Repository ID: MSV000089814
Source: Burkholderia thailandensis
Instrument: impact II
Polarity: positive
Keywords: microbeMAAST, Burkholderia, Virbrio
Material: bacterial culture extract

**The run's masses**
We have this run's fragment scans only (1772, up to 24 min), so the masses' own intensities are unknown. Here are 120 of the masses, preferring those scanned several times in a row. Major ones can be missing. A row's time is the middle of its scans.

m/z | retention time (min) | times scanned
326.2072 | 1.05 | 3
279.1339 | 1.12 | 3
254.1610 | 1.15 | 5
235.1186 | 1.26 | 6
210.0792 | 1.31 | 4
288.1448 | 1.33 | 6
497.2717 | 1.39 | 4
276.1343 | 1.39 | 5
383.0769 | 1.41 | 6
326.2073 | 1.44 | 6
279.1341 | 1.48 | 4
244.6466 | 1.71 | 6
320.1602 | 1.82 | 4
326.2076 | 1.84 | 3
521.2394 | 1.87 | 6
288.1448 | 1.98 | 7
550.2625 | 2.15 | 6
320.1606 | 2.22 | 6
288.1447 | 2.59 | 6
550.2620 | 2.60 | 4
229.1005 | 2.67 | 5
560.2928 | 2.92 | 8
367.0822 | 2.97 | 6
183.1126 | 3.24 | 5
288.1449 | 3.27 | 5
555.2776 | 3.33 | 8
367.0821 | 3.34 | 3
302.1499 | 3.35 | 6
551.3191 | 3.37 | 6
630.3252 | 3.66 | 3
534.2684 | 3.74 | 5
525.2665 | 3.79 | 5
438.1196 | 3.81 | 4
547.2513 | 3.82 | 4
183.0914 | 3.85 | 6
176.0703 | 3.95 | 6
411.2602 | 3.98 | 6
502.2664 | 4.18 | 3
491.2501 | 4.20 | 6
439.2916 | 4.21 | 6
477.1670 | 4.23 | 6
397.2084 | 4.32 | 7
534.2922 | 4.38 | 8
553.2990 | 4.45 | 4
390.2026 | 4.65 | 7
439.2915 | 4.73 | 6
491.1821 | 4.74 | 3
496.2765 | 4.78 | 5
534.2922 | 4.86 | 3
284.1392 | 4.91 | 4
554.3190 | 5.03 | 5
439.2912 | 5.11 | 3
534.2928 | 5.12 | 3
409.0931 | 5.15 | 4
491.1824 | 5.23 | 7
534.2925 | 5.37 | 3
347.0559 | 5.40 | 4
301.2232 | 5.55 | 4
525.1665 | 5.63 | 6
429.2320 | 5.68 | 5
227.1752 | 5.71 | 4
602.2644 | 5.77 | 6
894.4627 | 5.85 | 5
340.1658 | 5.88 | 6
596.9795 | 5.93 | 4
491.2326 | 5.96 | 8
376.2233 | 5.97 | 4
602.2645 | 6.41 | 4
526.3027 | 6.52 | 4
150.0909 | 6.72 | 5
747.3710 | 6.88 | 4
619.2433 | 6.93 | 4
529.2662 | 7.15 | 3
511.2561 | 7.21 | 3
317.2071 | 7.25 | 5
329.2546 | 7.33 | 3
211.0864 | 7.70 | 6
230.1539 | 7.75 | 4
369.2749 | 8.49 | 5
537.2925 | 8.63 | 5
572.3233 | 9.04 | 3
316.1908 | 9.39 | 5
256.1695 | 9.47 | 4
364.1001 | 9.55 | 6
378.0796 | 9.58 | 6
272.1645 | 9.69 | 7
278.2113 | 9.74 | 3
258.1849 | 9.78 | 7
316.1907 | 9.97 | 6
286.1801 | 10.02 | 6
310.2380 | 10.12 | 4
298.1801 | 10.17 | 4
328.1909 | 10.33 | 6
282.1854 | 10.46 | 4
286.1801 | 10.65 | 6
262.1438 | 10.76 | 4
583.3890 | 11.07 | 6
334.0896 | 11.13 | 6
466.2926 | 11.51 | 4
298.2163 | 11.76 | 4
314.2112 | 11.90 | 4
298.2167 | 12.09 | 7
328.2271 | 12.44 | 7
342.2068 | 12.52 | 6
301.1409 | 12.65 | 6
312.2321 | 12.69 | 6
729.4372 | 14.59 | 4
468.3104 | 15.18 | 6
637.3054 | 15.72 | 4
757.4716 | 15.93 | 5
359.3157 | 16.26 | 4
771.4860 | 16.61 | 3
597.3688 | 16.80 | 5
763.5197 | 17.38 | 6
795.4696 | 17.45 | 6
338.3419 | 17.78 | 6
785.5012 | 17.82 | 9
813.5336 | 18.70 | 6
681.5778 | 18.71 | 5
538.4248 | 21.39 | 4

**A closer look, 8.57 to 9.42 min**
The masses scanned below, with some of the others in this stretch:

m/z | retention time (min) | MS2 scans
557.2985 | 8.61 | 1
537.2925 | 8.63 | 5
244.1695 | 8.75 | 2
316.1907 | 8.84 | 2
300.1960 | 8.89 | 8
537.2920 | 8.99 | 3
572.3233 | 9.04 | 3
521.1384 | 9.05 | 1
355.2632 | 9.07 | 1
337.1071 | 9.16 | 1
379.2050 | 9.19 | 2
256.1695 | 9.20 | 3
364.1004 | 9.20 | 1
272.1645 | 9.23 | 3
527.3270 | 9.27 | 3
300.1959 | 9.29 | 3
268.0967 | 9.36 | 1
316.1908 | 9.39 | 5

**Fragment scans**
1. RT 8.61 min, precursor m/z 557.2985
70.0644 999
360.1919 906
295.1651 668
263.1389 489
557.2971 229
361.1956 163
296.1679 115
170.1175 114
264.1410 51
Likely formula C29H40N4O7 ([M+H]+, ion C29H41N4O7+). Estimated probability 0.82.
Fragment ions:
70.0644 C4H8N+
170.1175 C9H16NO2+
263.1389 C14H19N2O3+
295.1651 C15H23N2O4+
360.1919 C19H26N3O4+
557.2971 C29H41N4O7+ (precursor)

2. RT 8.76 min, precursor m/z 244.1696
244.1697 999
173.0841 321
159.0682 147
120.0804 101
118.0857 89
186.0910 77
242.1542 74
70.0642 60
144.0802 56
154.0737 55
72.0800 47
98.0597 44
Likely formula C16H21NO ([M+H]+, ion C16H22NO+). Estimated probability 0.98.
Fragment ions:
70.0642 C4H8N+
72.0800 C4H10N+
98.0597 C5H8NO+
120.0804 C8H10N+
144.0802 C10H10N+
159.0682 C10H9NO+•
173.0841 C11H11NO+•
186.0910 C12H12NO+
244.1697 C16H22NO+ (precursor)
Chance of each structure for C16H21NO [M+H]+:
0.24 2-hexyl-1-methylquinolin-4-one, CCCCCCc1cc(=O)c2ccccc2n1C
0.09 3-hexyl-2-methyl-1H-quinolin-4-one, CCCCCCc1c(C)[nH]c2ccccc2c1=O
0.07 HHQ, CCCCCCCc1cc(=O)c2ccccc2[nH]1
0.60 other

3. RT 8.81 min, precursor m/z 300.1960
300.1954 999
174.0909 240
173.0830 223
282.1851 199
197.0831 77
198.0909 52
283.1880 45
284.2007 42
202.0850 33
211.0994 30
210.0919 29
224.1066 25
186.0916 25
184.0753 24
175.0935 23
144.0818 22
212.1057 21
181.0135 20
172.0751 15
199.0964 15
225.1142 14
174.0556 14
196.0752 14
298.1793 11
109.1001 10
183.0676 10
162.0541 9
Likely formula C19H25NO2 ([M+H]+, ion C19H26NO2+). Estimated probability 0.96.
Fragment ions:
109.1001 C8H13+
172.0751 C11H10NO+
173.0830 C11H11NO+•
174.0556 C10H8NO2+
174.0909 C11H12NO+
184.0753 C12H10NO+
186.0916 C12H12NO+
197.0831 C13H11NO+•
198.0909 C13H12NO+
202.0850 C12H12NO2+
211.0994 C14H13NO+•
212.1057 C14H14NO+
282.1851 C19H24NO+
300.1954 C19H26NO2+ (precursor)
Chance of each structure for C19H25NO2 [M+H]+:
0.15 CCCCCCC=CCc1c(C)c(O)c2ccccc2[n+]1[O-]
0.06 2-[(E)-1-hydroxynon-2-enyl]-3-methyl-1H-quinolin-4-one, CCCCCCC=CC(O)c1[nH]c2ccccc2c(=O)c1C
0.03 CCCCCCC1OC1Cc1[nH]c2ccccc2c(=O)c1C (in silico)
0.03 CCCCCCCC(=O)Cc1[nH]c2ccccc2c(=O)c1C (in silico)
0.73 other

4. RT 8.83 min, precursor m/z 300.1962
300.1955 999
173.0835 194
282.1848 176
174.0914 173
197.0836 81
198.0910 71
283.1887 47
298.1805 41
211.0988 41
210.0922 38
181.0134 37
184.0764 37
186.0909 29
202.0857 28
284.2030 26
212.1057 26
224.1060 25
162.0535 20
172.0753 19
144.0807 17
Likely formula C19H25NO2 ([M+H]+, ion C19H26NO2+). Estimated probability 0.95.
Fragment ions:
144.0807 C10H10N+
172.0753 C11H10NO+
173.0835 C11H11NO+•
174.0914 C11H12NO+
186.0909 C12H12NO+
197.0836 C13H11NO+•
198.0910 C13H12NO+
202.0857 C12H12NO2+
211.0988 C14H13NO+•
212.1057 C14H14NO+
282.1848 C19H24NO+
300.1955 C19H26NO2+ (precursor)
Chance of each structure for C19H25NO2 [M+H]+:
0.15 CCCCCCC=CCc1c(C)c(O)c2ccccc2[n+]1[O-]
0.06 2-[(E)-1-hydroxynon-2-enyl]-3-methyl-1H-quinolin-4-one, CCCCCCC=CC(O)c1[nH]c2ccccc2c(=O)c1C
0.03 CCCCCCC1OC1Cc1[nH]c2ccccc2c(=O)c1C (in silico)
0.03 CCCCCCCC(=O)Cc1[nH]c2ccccc2c(=O)c1C (in silico)
0.73 other

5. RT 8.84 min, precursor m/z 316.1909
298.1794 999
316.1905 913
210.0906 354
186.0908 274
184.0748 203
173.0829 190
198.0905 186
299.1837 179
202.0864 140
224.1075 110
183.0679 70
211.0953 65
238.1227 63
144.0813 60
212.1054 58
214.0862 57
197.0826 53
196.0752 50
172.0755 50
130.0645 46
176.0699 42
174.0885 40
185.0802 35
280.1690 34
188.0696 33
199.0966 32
Likely formula C19H25NO3 ([M+H]+, ion C19H26NO3+). Estimated probability 0.92.
Fragment ions:
130.0645 C9H8N+
144.0813 C10H10N+
172.0755 C11H10NO+
173.0829 C11H11NO+•
176.0699 C10H10NO2+
184.0748 C12H10NO+
186.0908 C12H12NO+
198.0905 C13H12NO+
202.0864 C12H12NO2+
214.0862 C13H12NO2+
238.1227 C16H16NO+
298.1794 C19H24NO2+
316.1905 C19H26NO3+ (precursor)

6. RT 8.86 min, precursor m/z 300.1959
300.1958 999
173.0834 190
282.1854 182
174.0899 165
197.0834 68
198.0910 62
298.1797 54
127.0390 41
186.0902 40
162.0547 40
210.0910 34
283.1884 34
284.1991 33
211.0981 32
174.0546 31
Likely formula C19H25NO2 ([M+H]+, ion C19H26NO2+). Estimated probability 0.94.
Fragment ions:
162.0547 C9H8NO2+
173.0834 C11H11NO+•
174.0546 C10H8NO2+
186.0902 C12H12NO+
197.0834 C13H11NO+•
198.0910 C13H12NO+
211.0981 C14H13NO+•
282.1854 C19H24NO+
300.1958 C19H26NO2+ (precursor)
Chance of each structure for C19H25NO2 [M+H]+:
0.15 CCCCCCC=CCc1c(C)c(O)c2ccccc2[n+]1[O-]
0.06 2-[(E)-1-hydroxynon-2-enyl]-3-methyl-1H-quinolin-4-one, CCCCCCC=CC(O)c1[nH]c2ccccc2c(=O)c1C
0.03 CCCCCCC1OC1Cc1[nH]c2ccccc2c(=O)c1C (in silico)
0.03 CCCCCCCC(=O)Cc1[nH]c2ccccc2c(=O)c1C (in silico)
0.73 other

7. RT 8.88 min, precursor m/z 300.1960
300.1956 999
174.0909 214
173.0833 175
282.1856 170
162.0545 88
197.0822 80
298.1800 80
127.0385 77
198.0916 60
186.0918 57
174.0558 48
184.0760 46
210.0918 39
Likely formula C19H25NO2 ([M+H]+, ion C19H26NO2+). Estimated probability 0.98.
Fragment ions:
162.0545 C9H8NO2+
173.0833 C11H11NO+•
174.0909 C11H12NO+
184.0760 C12H10NO+
186.0918 C12H12NO+
197.0822 C13H11NO+•
198.0916 C13H12NO+
282.1856 C19H24NO+
300.1956 C19H26NO2+ (precursor)
Chance of each structure for C19H25NO2 [M+H]+:
0.28 1-hydroxy-3-methyl-2-[(E)-non-2-enyl]quinolin-4-one, CCCCCCC=CCc1c(C)c(=O)c2ccccc2n1O
0.07 2-[(E)-1-hydroxynon-2-enyl]-3-methyl-1H-quinolin-4-one, CCCCCCC=CC(O)c1[nH]c2ccccc2c(=O)c1C
0.65 other

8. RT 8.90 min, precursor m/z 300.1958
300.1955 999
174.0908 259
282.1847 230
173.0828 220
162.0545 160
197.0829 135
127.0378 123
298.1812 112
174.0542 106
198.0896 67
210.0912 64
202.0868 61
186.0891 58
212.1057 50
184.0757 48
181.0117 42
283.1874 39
Likely formula C19H25NO2 ([M+H]+, ion C19H26NO2+). Estimated probability 0.97.
Fragment ions:
162.0545 C9H8NO2+
173.0828 C11H11NO+•
174.0542 C10H8NO2+
174.0908 C11H12NO+
184.0757 C12H10NO+
197.0829 C13H11NO+•
202.0868 C12H12NO2+
212.1057 C14H14NO+
282.1847 C19H24NO+
300.1955 C19H26NO2+ (precursor)
Chance of each structure for C19H25NO2 [M+H]+:
0.28 1-hydroxy-3-methyl-2-[(E)-non-2-enyl]quinolin-4-one, CCCCCCC=CCc1c(C)c(=O)c2ccccc2n1O
0.07 2-[(E)-1-hydroxynon-2-enyl]-3-methyl-1H-quinolin-4-one, CCCCCCC=CC(O)c1[nH]c2ccccc2c(=O)c1C
0.65 other

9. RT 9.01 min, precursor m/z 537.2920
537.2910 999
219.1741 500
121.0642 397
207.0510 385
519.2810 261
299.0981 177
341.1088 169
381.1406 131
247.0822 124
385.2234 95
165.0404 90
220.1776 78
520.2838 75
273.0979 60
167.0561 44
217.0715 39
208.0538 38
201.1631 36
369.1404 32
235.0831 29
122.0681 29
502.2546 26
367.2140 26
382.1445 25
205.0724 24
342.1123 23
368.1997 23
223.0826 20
Likely formula C26H40N4O8 ([M+H]+, ion C26H41N4O8+). Estimated probability 0.72.
Fragment ions:
121.0642 C8H9O+
165.0404 C6H5N4O2+
167.0561 C6H7N4O2+
201.1631 C15H21+
205.0724 C9H9N4O2+
207.0510 C8H7N4O3+
217.0715 C10H9N4O2+
219.1741 C15H23O+
247.0822 C11H11N4O3+
273.0979 C13H13N4O3+
299.0981 C11H15N4O6+
341.1088 C13H17N4O7+
369.1404 C15H21N4O7+
381.1406 C16H21N4O7+
385.2234 C21H29N4O3+
502.2546 C26H36N3O7+
519.2810 C26H39N4O7+
537.2910 C26H41N4O8+ (precursor)

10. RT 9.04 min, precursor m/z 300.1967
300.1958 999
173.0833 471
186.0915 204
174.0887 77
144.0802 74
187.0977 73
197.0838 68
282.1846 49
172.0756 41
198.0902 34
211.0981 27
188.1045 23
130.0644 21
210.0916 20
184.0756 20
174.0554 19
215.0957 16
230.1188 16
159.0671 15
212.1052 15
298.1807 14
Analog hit: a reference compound | CCCCCCCCCc1c(C)c(O)c2ccccc2[n+]1[O-] | [M+H]+ | delta -2.0157 | -H2. 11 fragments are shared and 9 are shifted. So [M+H]+ of C19H25NO2. Reads as two fewer hydrogens (one more ring or double bond). The scaffold is a hypothesis.
Fragment ions:
130.0644 C9H8N+
144.0802 C10H10N+
172.0756 C11H10NO+
173.0833 C11H11NO+•
174.0554 C10H8NO2+
184.0756 C12H10NO+
186.0915 C12H12NO+
197.0838 C13H11NO+•
198.0902 C13H12NO+
282.1846 C19H24NO+
300.1958 C19H26NO2+ (precursor)

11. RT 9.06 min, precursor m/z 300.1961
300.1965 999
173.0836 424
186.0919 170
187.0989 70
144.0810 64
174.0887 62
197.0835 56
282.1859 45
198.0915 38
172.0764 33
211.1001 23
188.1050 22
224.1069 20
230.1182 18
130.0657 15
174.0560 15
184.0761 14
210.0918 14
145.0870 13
Likely formula C19H25NO2 ([M+H]+, ion C19H26NO2+). Estimated probability 0.94.
Fragment ions:
144.0810 C10H10N+
173.0836 C11H11NO+•
186.0919 C12H12NO+
187.0989 C12H13NO+•
197.0835 C13H11NO+•
198.0915 C13H12NO+
282.1859 C19H24NO+
300.1965 C19H26NO2+ (precursor)
Chance of each structure for C19H25NO2 [M+H]+:
0.44 1-hydroxy-3-methyl-2-[(E)-non-2-enyl]quinolin-4-one, CCCCCCC=CCc1c(C)c(=O)c2ccccc2n1O
0.05 2-[(E)-1-hydroxynon-2-enyl]-3-methyl-1H-quinolin-4-one, CCCCCCC=CC(O)c1[nH]c2ccccc2c(=O)c1C
0.51 other

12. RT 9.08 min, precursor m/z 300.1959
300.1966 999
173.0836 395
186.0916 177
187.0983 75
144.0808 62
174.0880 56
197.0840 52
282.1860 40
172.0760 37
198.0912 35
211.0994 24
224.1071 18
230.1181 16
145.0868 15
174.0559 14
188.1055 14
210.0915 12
Likely formula C19H25NO2 ([M+H]+, ion C19H26NO2+). Estimated probability 0.94. Class: Quinolines and derivatives.
Fragment ions:
144.0808 C10H10N+
172.0760 C11H10NO+
173.0836 C11H11NO+•
186.0916 C12H12NO+
187.0983 C12H13NO+•
197.0840 C13H11NO+•
198.0912 C13H12NO+
230.1181 C14H16NO2+
300.1966 C19H26NO2+ (precursor)
Chance of each structure for C19H25NO2 [M+H]+:
0.44 1-hydroxy-3-methyl-2-[(E)-non-2-enyl]quinolin-4-one, CCCCCCC=CCc1c(C)c(=O)c2ccccc2n1O
0.05 2-[(E)-1-hydroxynon-2-enyl]-3-methyl-1H-quinolin-4-one, CCCCCCC=CC(O)c1[nH]c2ccccc2c(=O)c1C
0.51 other

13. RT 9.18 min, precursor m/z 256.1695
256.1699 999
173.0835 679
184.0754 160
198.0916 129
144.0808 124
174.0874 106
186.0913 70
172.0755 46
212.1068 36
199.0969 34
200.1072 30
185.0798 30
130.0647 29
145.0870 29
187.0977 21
Ion formula C17H22NO+; adduct and structure open. Estimated probability 1.00. Class: Quinolines and derivatives.
Fragment ions:
130.0647 C9H8N+
144.0808 C10H10N+
172.0755 C11H10NO+
173.0835 C11H11NO+•
184.0754 C12H10NO+
186.0913 C12H12NO+
198.0916 C13H12NO+
200.1072 C13H14NO+
212.1068 C14H14NO+
256.1699 C17H22NO+ (precursor)

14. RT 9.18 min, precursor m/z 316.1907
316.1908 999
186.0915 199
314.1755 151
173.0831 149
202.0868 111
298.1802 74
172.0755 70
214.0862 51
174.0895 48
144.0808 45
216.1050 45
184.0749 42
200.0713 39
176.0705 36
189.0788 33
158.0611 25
Level 3: related to the [M+H]+ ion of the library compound, CCCCCCCCCc1c(C)c(O)c2ccccc2[n+]1[O-], with +O -H2 (+13.9793 Da). 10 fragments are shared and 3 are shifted. That gives C19H25NO3 ([M+H]+). Treat the relationship as a lead only.
Fragment ions:
144.0808 C10H10N+
172.0755 C11H10NO+
173.0831 C11H11NO+•
176.0705 C10H10NO2+
184.0749 C12H10NO+
186.0915 C12H12NO+
189.0788 C11H11NO2+•
202.0868 C12H12NO2+
214.0862 C13H12NO2+
298.1802 C19H24NO2+
316.1908 C19H26NO3+ (precursor)

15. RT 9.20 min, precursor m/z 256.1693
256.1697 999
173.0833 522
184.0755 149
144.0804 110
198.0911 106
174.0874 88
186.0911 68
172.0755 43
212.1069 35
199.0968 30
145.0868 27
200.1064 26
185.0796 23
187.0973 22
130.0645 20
Ion formula C17H22NO+; adduct and structure open. Estimated probability 1.00. Class: Quinolines and derivatives.
Fragment ions:
144.0804 C10H10N+
172.0755 C11H10NO+
173.0833 C11H11NO+•
184.0755 C12H10NO+
186.0911 C12H12NO+
198.0911 C13H12NO+
200.1064 C13H14NO+
212.1069 C14H14NO+
256.1697 C17H22NO+ (precursor)

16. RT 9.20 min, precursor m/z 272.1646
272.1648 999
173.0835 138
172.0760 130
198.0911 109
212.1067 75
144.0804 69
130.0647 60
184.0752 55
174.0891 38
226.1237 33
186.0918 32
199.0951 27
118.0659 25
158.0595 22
Level 2: HMHQ-N-oxide:db | C17H21NO2 | [M+H]+ | CCCCC=CCc1c(C)c(O)c2ccccc2[n+]1[O-].
Fragment ions:
118.0659 C8H8N+
130.0647 C9H8N+
144.0804 C10H10N+
158.0595 C10H8NO+
172.0760 C11H10NO+
173.0835 C11H11NO+•
184.0752 C12H10NO+
186.0918 C12H12NO+
198.0911 C13H12NO+
212.1067 C14H14NO+
272.1648 C17H22NO2+ (precursor)

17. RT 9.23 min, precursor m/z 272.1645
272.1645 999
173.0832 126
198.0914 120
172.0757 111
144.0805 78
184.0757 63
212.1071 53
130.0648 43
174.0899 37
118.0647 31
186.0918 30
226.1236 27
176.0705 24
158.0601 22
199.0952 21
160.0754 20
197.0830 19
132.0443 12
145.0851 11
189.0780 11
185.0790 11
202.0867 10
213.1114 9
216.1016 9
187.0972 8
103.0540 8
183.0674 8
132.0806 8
[M+H]+ of HMHQ-N-oxide:db (C17H21NO2); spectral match. Oc1c(C)c(CC=CCCCC)[n+]([O-])c2ccccc12.
Fragment ions:
103.0540 C8H7+
118.0647 C8H8N+
130.0648 C9H8N+
132.0443 C8H6NO+
132.0806 C9H10N+
144.0805 C10H10N+
158.0601 C10H8NO+
160.0754 C10H10NO+
172.0757 C11H10NO+
173.0832 C11H11NO+•
176.0705 C10H10NO2+
184.0757 C12H10NO+
186.0918 C12H12NO+
197.0830 C13H11NO+•
198.0914 C13H12NO+
202.0867 C12H12NO2+
212.1071 C14H14NO+
216.1016 C13H14NO2+
272.1645 C17H22NO2+ (precursor)

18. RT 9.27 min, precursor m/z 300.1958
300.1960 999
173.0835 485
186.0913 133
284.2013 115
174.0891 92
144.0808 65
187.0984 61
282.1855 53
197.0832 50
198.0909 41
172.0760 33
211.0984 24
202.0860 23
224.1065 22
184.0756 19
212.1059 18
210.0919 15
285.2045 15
Likely formula C19H25NO2 ([M+H]+, ion C19H26NO2+). Estimated probability 0.97. Class: Quinolines and derivatives.
Fragment ions:
144.0808 C10H10N+
172.0760 C11H10NO+
173.0835 C11H11NO+•
186.0913 C12H12NO+
187.0984 C12H13NO+•
197.0832 C13H11NO+•
198.0909 C13H12NO+
202.0860 C12H12NO2+
282.1855 C19H24NO+
300.1960 C19H26NO2+ (precursor)
Chance of each structure for C19H25NO2 [M+H]+:
0.44 1-hydroxy-3-methyl-2-[(E)-non-2-enyl]quinolin-4-one, CCCCCCC=CCc1c(C)c(=O)c2ccccc2n1O
0.05 2-[(E)-1-hydroxynon-2-enyl]-3-methyl-1H-quinolin-4-one, CCCCCCC=CC(O)c1[nH]c2ccccc2c(=O)c1C
0.51 other

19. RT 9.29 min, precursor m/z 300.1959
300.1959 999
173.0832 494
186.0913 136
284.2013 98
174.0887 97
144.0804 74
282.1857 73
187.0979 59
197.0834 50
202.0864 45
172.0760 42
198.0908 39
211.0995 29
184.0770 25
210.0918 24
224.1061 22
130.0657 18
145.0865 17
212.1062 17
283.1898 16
Likely formula C19H25NO2 ([M+H]+, ion C19H26NO2+). Estimated probability 0.97.
Fragment ions:
144.0804 C10H10N+
172.0760 C11H10NO+
173.0832 C11H11NO+•
186.0913 C12H12NO+
187.0979 C12H13NO+•
197.0834 C13H11NO+•
198.0908 C13H12NO+
202.0864 C12H12NO2+
282.1857 C19H24NO+
300.1959 C19H26NO2+ (precursor)
Chance of each structure for C19H25NO2 [M+H]+:
0.44 1-hydroxy-3-methyl-2-[(E)-non-2-enyl]quinolin-4-one, CCCCCCC=CCc1c(C)c(=O)c2ccccc2n1O
0.05 2-[(E)-1-hydroxynon-2-enyl]-3-methyl-1H-quinolin-4-one, CCCCCCC=CC(O)c1[nH]c2ccccc2c(=O)c1C
0.51 other

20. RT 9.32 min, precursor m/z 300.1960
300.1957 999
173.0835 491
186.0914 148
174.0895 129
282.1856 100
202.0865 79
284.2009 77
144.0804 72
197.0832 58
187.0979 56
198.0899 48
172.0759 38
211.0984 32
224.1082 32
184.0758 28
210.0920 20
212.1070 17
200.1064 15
Likely formula C19H25NO2 ([M+H]+, ion C19H26NO2+). Estimated probability 0.96. Class: Quinolines and derivatives.
Fragment ions:
144.0804 C10H10N+
172.0759 C11H10NO+
173.0835 C11H11NO+•
184.0758 C12H10NO+
186.0914 C12H12NO+
187.0979 C12H13NO+•
197.0832 C13H11NO+•
202.0865 C12H12NO2+
282.1856 C19H24NO+
300.1957 C19H26NO2+ (precursor)
Chance of each structure for C19H25NO2 [M+H]+:
0.44 1-hydroxy-3-methyl-2-[(E)-non-2-enyl]quinolin-4-one, CCCCCCC=CCc1c(C)c(=O)c2ccccc2n1O
0.05 2-[(E)-1-hydroxynon-2-enyl]-3-methyl-1H-quinolin-4-one, CCCCCCC=CC(O)c1[nH]c2ccccc2c(=O)c1C
0.51 other

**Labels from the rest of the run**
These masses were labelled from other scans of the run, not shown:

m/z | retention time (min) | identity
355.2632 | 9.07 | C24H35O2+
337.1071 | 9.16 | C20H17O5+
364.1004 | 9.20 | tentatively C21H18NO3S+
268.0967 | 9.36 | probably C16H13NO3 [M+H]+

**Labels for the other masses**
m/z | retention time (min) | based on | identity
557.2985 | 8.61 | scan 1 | probably C29H40N4O7 [M+H]+
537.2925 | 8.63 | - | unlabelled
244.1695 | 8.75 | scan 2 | probably C16H21NO [M+H]+
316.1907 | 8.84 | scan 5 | probably C19H25NO3 [M+H]+
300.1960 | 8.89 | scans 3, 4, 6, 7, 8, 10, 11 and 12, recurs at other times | probably C19H25NO2 [M+H]+ (perhaps background, or a peak's tail)
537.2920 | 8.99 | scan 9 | probably C26H40N4O8 [M+H]+
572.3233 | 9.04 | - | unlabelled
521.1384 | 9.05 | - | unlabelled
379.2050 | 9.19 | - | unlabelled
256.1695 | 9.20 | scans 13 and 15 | C17H22NO+
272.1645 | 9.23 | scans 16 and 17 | putatively HMHQ-N-oxide:db, C17H21NO2 [M+H]+
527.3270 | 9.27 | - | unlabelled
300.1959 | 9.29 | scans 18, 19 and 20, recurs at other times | probably C19H25NO2 [M+H]+ (perhaps background, or a peak's tail)
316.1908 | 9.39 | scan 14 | probably C19H25NO3 [M+H]+